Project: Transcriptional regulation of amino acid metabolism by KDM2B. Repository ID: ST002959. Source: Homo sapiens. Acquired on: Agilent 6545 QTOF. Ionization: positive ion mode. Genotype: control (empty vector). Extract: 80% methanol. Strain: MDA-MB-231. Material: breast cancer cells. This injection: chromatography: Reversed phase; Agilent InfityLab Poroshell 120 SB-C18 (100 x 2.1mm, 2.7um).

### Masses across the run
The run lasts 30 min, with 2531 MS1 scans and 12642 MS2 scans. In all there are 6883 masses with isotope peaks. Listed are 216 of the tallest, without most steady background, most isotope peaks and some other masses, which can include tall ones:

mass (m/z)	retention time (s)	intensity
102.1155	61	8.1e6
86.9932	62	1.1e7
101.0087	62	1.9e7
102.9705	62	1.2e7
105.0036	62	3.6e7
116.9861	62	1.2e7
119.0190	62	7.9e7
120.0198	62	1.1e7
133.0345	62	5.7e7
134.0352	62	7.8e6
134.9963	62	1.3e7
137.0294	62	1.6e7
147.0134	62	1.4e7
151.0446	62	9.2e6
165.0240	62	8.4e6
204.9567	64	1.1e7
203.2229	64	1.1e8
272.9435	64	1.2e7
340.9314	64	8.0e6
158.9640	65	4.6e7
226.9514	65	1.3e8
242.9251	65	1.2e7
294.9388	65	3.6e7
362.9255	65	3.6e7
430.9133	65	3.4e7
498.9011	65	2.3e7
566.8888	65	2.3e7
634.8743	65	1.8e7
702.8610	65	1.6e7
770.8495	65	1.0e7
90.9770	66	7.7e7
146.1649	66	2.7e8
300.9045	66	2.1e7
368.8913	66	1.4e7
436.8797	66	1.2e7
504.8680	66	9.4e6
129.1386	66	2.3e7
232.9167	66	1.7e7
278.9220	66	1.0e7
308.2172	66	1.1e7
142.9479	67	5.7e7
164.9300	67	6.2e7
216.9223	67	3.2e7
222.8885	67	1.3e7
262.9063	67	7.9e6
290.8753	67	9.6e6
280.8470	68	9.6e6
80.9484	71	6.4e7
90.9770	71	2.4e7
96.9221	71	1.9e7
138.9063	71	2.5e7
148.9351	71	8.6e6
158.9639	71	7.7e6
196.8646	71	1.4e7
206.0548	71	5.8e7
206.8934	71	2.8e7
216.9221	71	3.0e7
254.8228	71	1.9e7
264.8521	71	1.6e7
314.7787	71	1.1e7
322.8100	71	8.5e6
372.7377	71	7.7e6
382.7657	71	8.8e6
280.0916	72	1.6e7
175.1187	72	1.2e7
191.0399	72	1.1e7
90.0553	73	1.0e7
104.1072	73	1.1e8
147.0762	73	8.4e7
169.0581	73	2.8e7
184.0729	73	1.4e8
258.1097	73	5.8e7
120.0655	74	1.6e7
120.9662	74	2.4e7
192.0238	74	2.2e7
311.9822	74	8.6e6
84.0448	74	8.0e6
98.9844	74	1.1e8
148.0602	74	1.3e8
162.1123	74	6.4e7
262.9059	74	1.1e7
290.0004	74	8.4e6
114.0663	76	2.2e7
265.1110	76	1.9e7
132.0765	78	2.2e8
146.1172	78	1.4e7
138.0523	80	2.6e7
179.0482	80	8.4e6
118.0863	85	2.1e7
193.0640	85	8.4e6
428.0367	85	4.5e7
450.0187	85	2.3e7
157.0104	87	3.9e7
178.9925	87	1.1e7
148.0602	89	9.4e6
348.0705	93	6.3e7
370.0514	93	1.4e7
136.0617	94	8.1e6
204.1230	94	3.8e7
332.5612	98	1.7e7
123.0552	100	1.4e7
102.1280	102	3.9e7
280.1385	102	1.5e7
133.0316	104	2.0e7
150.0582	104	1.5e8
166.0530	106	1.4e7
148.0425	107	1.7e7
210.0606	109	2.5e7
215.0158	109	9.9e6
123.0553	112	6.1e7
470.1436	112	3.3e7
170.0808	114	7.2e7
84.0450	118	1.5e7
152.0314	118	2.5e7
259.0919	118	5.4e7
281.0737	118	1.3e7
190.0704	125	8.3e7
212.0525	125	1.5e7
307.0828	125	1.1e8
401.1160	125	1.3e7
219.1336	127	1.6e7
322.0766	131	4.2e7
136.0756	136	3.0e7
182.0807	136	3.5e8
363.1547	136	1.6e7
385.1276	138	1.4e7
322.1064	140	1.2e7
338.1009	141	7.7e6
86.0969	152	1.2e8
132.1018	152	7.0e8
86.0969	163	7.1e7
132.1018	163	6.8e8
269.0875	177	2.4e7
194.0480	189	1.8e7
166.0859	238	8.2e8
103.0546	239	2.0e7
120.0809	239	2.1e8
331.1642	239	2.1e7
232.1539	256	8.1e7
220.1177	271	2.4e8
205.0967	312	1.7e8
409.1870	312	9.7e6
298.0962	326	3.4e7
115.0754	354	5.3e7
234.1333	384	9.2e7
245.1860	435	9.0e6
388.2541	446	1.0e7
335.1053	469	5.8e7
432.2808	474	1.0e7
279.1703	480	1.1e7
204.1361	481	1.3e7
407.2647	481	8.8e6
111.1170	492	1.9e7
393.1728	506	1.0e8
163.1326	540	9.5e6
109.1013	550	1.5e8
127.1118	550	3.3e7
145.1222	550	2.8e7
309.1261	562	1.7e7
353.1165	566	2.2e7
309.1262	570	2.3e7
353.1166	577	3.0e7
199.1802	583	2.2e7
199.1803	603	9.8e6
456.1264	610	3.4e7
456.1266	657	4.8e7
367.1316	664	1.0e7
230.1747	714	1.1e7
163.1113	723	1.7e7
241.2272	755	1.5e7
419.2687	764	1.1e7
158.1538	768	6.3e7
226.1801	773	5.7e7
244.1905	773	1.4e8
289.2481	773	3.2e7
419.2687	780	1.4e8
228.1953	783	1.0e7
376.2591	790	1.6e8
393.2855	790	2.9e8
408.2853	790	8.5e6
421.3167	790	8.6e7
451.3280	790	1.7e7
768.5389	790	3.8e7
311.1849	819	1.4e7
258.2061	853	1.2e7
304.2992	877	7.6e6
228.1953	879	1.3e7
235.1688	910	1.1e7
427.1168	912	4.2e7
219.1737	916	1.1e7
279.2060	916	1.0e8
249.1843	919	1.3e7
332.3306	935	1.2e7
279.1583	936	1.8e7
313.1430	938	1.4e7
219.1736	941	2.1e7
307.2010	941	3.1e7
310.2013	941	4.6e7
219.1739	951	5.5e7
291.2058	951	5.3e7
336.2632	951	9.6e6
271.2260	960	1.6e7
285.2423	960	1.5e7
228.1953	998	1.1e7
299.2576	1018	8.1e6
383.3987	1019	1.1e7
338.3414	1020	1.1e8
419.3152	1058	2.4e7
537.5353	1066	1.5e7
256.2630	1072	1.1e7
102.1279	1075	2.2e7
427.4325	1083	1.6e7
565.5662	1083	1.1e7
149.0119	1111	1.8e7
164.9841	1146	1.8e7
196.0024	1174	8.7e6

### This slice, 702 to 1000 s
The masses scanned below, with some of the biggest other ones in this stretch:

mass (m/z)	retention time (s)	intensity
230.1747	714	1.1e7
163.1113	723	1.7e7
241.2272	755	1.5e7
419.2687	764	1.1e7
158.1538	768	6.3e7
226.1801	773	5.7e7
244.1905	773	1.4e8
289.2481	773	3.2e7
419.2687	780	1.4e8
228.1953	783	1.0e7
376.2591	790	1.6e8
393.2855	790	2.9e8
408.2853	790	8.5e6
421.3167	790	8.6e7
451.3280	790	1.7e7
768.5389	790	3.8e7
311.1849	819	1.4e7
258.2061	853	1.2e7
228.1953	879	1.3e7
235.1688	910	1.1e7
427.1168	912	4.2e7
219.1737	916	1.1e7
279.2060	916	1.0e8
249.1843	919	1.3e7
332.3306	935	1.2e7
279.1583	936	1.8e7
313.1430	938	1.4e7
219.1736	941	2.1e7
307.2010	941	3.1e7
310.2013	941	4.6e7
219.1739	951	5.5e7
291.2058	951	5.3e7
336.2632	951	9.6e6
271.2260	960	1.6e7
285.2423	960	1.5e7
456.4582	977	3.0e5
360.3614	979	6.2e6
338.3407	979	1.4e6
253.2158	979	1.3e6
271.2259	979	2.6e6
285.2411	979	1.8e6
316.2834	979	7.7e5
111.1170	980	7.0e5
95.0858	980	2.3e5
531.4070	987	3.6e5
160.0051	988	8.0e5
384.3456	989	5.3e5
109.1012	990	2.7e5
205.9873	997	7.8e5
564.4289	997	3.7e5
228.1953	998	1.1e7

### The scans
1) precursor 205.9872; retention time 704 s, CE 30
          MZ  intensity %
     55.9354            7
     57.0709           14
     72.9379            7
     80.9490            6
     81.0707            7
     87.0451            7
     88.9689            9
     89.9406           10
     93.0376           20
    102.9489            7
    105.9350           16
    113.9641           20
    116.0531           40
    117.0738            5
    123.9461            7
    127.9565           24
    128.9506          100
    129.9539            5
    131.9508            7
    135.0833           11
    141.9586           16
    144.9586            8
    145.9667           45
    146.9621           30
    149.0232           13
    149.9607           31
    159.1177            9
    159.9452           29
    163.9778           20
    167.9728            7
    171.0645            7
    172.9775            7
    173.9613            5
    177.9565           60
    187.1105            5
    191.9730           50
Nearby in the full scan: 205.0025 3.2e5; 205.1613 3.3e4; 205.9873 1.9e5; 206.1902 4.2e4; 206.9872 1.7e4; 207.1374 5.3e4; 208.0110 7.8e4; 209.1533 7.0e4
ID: Likely inorganic or metal-containing ion.

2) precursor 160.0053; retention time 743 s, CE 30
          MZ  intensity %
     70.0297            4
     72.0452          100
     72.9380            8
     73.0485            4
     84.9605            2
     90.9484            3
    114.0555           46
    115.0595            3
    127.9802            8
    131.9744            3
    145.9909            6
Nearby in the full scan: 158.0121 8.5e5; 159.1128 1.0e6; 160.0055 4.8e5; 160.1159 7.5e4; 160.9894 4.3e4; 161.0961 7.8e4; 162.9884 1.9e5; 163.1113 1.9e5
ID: Likely inorganic or metal-containing ion.

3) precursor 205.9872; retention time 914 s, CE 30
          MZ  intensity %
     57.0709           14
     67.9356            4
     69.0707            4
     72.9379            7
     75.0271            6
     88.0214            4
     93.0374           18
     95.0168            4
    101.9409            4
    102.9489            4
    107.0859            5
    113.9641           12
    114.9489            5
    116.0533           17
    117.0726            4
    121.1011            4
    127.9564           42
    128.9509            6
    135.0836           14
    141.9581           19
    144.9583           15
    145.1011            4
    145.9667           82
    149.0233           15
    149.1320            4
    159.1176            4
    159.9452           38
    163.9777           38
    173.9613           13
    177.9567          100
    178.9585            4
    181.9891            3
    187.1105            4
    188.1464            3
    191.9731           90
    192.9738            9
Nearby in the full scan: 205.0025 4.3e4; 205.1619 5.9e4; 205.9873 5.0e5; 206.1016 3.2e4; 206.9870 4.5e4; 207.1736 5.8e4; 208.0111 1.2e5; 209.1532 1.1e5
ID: Likely inorganic or metal-containing ion.

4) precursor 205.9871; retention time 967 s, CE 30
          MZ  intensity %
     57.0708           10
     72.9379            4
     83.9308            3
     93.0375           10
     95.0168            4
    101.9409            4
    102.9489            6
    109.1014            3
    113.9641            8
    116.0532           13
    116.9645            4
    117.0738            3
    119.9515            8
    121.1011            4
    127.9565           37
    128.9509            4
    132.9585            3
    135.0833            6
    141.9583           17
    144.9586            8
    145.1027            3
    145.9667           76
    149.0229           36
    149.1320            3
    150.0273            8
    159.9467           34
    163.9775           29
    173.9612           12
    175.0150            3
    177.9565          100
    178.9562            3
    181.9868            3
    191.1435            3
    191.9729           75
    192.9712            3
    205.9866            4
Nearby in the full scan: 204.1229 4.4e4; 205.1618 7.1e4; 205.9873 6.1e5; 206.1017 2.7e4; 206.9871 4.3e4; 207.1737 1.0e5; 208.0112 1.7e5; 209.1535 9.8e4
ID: Likely inorganic or metal-containing ion.

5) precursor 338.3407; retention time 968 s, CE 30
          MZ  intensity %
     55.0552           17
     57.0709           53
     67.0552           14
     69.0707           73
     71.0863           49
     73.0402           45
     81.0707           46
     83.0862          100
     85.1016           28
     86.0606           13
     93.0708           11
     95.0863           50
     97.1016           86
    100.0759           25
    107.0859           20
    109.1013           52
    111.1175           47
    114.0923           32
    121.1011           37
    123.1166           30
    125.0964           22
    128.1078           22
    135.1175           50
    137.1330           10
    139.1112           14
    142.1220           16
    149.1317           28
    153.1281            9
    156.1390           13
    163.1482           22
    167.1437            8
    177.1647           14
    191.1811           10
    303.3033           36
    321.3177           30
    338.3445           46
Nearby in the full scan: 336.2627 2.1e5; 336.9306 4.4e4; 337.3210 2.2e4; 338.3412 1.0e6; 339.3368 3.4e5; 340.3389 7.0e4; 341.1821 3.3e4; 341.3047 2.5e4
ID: Likely formula C22H43NO ([M+H]+, ion C22H44NO+). Class: Fatty Acyls.

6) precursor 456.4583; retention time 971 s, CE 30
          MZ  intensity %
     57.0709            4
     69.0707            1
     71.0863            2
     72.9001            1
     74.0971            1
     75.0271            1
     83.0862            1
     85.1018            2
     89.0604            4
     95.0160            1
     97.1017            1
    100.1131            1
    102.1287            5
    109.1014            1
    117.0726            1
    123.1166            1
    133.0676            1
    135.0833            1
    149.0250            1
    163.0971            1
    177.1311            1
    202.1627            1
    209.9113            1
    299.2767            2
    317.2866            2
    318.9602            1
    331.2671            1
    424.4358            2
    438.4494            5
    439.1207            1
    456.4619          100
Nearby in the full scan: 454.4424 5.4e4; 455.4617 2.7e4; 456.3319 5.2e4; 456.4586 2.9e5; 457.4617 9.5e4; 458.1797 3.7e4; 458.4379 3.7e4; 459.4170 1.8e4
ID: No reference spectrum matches. No confident formula. Precursor loses H2O to 438.4494, CH4O to 424.4358. Small ions: 109.1014 C8H13+, 89.0604 C4H9O2+, 85.1018 C6H13+, 71.0863 C5H11+, 69.0707 C5H9+. Possible markers: 89.0604 (polyethylene glycol unit).

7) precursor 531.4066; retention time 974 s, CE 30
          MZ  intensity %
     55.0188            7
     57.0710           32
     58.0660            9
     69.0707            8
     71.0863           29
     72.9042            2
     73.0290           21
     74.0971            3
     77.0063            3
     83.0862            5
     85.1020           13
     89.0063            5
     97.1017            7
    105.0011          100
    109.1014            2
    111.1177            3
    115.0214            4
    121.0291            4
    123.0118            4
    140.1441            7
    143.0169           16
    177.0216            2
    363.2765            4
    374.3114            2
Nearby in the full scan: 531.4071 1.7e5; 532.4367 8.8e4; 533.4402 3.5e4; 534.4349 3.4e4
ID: Fragment formulas: 105.0011 C3H5O2S+, 57.0710 C4H9+. Likely CCCCCCCCCCCCOC(=O)CCSCCC(=O)OCCCCCCC(O)CCCCC or a close isomer (C30H58O5S, [M+H]+). Class: Carboxylic acids and derivatives.

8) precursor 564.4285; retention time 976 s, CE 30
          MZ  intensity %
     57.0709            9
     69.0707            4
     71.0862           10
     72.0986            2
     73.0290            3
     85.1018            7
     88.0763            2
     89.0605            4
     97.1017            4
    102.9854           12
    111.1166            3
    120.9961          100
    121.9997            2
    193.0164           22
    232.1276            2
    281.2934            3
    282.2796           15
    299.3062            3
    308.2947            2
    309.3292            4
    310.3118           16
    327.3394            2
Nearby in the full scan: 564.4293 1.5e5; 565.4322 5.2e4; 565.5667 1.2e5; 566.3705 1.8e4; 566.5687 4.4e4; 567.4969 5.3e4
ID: Assigned product ions: 310.3118 C20H40NO+, 282.2796 C18H36NO+, 120.9961 C3H5O3S+, 102.9854 C3H3O2S+. Likely formula C30H58O6S ([M+NH4]+, ion C30H62NO6S+).
Candidates for C30H58O6S [M+NH4]+, with the chance of each:
Propanoic acid, 3,3'-sulfonylbis-, didodecyl ester, CCCCCCCCCCCCOC(=O)CCS(=O)(=O)CCC(=O)OCCCCCCCCCCCC: 0.15
CCCCCCCCCCC(C)OC(=O)CCS(=O)(=O)CCC(=O)OC(C)CCCCCCCCCC (in silico): 0.03
something else: 0.82

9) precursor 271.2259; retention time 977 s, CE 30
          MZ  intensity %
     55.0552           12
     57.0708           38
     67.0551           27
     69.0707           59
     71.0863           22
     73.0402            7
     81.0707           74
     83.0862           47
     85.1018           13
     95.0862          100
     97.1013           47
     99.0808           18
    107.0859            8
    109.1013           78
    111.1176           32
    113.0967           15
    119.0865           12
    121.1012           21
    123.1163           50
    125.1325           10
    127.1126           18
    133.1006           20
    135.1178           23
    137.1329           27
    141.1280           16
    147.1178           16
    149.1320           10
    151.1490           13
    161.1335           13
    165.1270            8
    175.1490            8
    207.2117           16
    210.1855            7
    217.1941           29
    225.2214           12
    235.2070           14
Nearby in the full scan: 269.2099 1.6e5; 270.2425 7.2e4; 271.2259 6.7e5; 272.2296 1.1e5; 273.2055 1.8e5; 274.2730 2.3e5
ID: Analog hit: FA 18:2;O | [M+H]+ | delta -26.0157 | -C2H2. Likely C16H30O3, observed as [M+H]+. The formula is firmer than the structure.

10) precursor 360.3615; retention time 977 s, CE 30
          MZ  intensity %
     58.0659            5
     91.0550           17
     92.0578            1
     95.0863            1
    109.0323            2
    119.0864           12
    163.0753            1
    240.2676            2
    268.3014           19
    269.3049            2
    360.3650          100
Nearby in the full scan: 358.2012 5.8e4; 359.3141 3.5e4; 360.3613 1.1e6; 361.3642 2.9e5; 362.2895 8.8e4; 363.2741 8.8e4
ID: Assigned ions: 268.3014 C18H38N+, 119.0864 C9H11+, 91.0550 C7H7+, 58.0659 C3H8N+. Likely formula C25H46N ([M]+, ion C25H46N+). Class: Benzene and substituted derivatives.
Candidates for C25H46N [M]+, with the chance of each:
(4-ethylphenyl)methyl-dimethyl-tetradecylazanium, CCCCCCCCCCCCCC[N+](C)(C)Cc1ccc(CC)cc1: 0.49
Cetalkonium, CCCCCCCCCCCCCCCC[N+](C)(C)Cc1ccccc1: 0.13
something else: 0.38

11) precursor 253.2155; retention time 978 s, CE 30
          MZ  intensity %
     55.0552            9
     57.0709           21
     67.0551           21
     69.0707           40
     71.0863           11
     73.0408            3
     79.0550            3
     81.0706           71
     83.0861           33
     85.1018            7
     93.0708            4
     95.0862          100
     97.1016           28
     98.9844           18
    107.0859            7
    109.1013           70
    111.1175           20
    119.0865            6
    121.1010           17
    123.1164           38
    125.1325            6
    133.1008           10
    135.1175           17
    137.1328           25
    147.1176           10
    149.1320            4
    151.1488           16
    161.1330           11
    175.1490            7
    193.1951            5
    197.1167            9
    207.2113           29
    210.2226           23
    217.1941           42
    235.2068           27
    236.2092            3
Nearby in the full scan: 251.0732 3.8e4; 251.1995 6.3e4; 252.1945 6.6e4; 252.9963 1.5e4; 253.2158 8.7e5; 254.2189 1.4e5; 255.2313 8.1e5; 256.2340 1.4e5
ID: Appears at about the same time as scan 9, and the two masses fit one molecule, C16H30O3, as [M+H]+ there and [M+H-H2O]+ here. So this ion is probably C16H29O2+.

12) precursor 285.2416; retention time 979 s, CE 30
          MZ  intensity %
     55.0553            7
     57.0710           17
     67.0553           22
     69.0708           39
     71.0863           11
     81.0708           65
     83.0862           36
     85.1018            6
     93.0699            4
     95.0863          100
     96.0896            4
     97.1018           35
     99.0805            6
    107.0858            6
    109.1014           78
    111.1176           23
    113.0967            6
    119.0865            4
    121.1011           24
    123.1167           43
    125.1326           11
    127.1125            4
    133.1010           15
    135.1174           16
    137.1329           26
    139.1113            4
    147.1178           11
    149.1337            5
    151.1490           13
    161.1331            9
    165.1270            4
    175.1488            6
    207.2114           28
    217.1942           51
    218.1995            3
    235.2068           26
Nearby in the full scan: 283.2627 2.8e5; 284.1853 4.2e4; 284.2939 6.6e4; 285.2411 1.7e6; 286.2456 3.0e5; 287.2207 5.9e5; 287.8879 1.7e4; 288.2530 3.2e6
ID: Assigned ions: 123.1167 C9H15+, 109.1014 C8H13+, 95.0863 C7H11+, 83.0862 C6H11+, 81.0708 C6H9+, 69.0708 C5H9+. The ion is C17H33O3+.

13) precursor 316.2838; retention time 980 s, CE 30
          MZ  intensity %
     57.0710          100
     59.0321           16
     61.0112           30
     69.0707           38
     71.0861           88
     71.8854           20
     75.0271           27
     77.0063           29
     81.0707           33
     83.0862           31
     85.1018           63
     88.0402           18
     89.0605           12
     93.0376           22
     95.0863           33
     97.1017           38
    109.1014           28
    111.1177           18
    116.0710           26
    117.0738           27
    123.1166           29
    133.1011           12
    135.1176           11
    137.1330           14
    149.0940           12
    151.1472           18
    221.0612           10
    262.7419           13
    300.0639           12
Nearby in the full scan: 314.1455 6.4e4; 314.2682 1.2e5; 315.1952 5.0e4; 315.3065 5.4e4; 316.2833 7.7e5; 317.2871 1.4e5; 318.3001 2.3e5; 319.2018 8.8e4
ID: The ion is C18H38NO3+.

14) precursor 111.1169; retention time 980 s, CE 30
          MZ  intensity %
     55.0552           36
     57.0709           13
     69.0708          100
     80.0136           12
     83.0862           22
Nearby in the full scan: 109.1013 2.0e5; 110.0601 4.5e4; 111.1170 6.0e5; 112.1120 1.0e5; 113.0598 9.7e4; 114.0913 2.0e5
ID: The ion is C8H15+.

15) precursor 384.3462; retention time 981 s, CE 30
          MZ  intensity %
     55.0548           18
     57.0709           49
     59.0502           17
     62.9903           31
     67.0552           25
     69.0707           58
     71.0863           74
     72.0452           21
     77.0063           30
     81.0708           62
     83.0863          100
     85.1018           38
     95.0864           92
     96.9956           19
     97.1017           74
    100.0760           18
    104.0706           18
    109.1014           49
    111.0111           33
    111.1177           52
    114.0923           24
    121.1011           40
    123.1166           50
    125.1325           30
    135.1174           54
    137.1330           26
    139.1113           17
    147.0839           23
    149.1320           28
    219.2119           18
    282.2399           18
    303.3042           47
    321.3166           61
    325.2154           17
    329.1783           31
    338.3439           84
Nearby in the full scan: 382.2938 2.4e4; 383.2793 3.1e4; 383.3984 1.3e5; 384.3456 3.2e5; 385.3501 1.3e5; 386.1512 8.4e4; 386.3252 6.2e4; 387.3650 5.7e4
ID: The ion is C23H46NO3+.

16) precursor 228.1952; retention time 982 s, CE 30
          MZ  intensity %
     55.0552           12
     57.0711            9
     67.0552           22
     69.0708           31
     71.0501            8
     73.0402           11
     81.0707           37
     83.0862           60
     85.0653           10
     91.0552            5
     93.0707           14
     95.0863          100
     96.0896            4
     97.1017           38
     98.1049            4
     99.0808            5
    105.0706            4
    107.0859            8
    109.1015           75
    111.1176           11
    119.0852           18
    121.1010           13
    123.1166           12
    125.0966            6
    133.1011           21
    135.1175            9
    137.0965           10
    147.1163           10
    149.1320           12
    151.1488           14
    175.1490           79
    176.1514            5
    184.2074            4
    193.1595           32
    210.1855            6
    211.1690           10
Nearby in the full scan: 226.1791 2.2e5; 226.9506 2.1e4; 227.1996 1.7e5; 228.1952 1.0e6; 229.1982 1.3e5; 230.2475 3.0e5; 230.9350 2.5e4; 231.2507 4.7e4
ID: The ion is C13H26NO2+. Class: Fatty Acyls.

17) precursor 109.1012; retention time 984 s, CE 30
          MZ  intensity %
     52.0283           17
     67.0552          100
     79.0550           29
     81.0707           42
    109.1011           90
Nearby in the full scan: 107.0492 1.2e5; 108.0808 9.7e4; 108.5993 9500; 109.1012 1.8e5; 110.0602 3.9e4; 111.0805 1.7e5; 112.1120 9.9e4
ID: Assigned ions: 81.0707 C6H9+, 79.0550 C6H7+, 67.0552 C5H7+. The ion is C8H13+.

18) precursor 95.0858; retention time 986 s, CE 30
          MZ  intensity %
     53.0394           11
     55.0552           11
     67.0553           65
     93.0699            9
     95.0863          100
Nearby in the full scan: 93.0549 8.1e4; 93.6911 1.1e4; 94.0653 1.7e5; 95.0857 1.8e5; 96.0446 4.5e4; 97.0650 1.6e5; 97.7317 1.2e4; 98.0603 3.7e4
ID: The ion is C7H11+.

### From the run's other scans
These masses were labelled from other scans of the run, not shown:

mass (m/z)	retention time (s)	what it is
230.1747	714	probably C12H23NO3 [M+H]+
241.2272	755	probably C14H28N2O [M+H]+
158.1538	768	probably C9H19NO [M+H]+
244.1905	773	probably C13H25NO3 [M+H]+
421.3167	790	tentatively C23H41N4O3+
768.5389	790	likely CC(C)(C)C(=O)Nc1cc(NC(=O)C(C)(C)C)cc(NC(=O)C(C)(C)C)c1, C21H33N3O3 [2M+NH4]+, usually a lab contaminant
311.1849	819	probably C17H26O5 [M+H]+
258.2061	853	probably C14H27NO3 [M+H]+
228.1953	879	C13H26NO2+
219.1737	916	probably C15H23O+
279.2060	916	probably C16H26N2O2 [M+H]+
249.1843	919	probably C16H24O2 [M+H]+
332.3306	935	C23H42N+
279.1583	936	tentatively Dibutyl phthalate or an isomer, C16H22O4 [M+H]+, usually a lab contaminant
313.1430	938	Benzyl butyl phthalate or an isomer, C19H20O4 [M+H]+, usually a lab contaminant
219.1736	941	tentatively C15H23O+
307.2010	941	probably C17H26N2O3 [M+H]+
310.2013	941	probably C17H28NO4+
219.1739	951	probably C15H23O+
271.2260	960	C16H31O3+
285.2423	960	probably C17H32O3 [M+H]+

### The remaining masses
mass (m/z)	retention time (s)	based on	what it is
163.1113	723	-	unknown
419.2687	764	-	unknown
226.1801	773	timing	probably [M+H-H2O]+ of the molecule that gives 244.1905 (C13H25NO3)
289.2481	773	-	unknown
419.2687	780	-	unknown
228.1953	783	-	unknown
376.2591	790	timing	probably [M+H]+ of the molecule that gives 768.5389 (C21H33N3O3), usually a lab contaminant
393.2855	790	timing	probably [M+NH4]+ of the molecule that gives 768.5389 (C21H33N3O3), usually a lab contaminant
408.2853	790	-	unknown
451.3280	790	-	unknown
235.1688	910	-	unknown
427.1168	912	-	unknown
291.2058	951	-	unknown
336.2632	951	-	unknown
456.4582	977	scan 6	unknown
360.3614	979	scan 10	probably C25H46N [M]+
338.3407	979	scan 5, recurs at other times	probably C22H43NO [M+H]+ (perhaps background, or a peak's tail)
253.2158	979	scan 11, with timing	probably [M+H-H2O]+ of the molecule that gives 271.2259 (C16H30O3)
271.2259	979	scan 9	probably C16H30O3 [M+H]+
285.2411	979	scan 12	C17H33O3+
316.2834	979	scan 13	C18H38NO3+
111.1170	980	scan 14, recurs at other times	C8H15+ (perhaps background, or a peak's tail)
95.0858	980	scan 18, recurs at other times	C7H11+ (perhaps background, or a peak's tail)
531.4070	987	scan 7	likely CCCCCCCCCCCCOC(=O)CCSCCC(=O)OCCCCCCC(O)CCCCC or an isomer, C30H58O5S [M+H]+, usually a lab contaminant
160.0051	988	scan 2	probably an inorganic or metal-containing ion
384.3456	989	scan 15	C23H46NO3+
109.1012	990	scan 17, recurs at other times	C8H13+ (perhaps background, or a peak's tail)
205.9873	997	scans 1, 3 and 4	probably an inorganic or metal-containing ion
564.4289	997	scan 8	probably C30H58O6S [M+NH4]+
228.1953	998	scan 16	C13H26NO2+

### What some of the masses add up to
- At 773 s, 2 masses probably come from one molecule, C13H25NO3: 244.1905 [M+H]+ and 226.1801 [M+H-H2O]+.
- At 790 s, 3 masses probably come from one molecule, likely CC(C)(C)C(=O)Nc1cc(NC(=O)C(C)(C)C)cc(NC(=O)C(C)(C)C)c1 (C21H33N3O3), usually a lab contaminant: 768.5389 [2M+NH4]+, 376.2591 [M+H]+ and 393.2855 [M+NH4]+.
- At 979 s, 2 masses probably come from one molecule, C16H30O3: 271.2259 [M+H]+ and 253.2158 [M+H-H2O]+.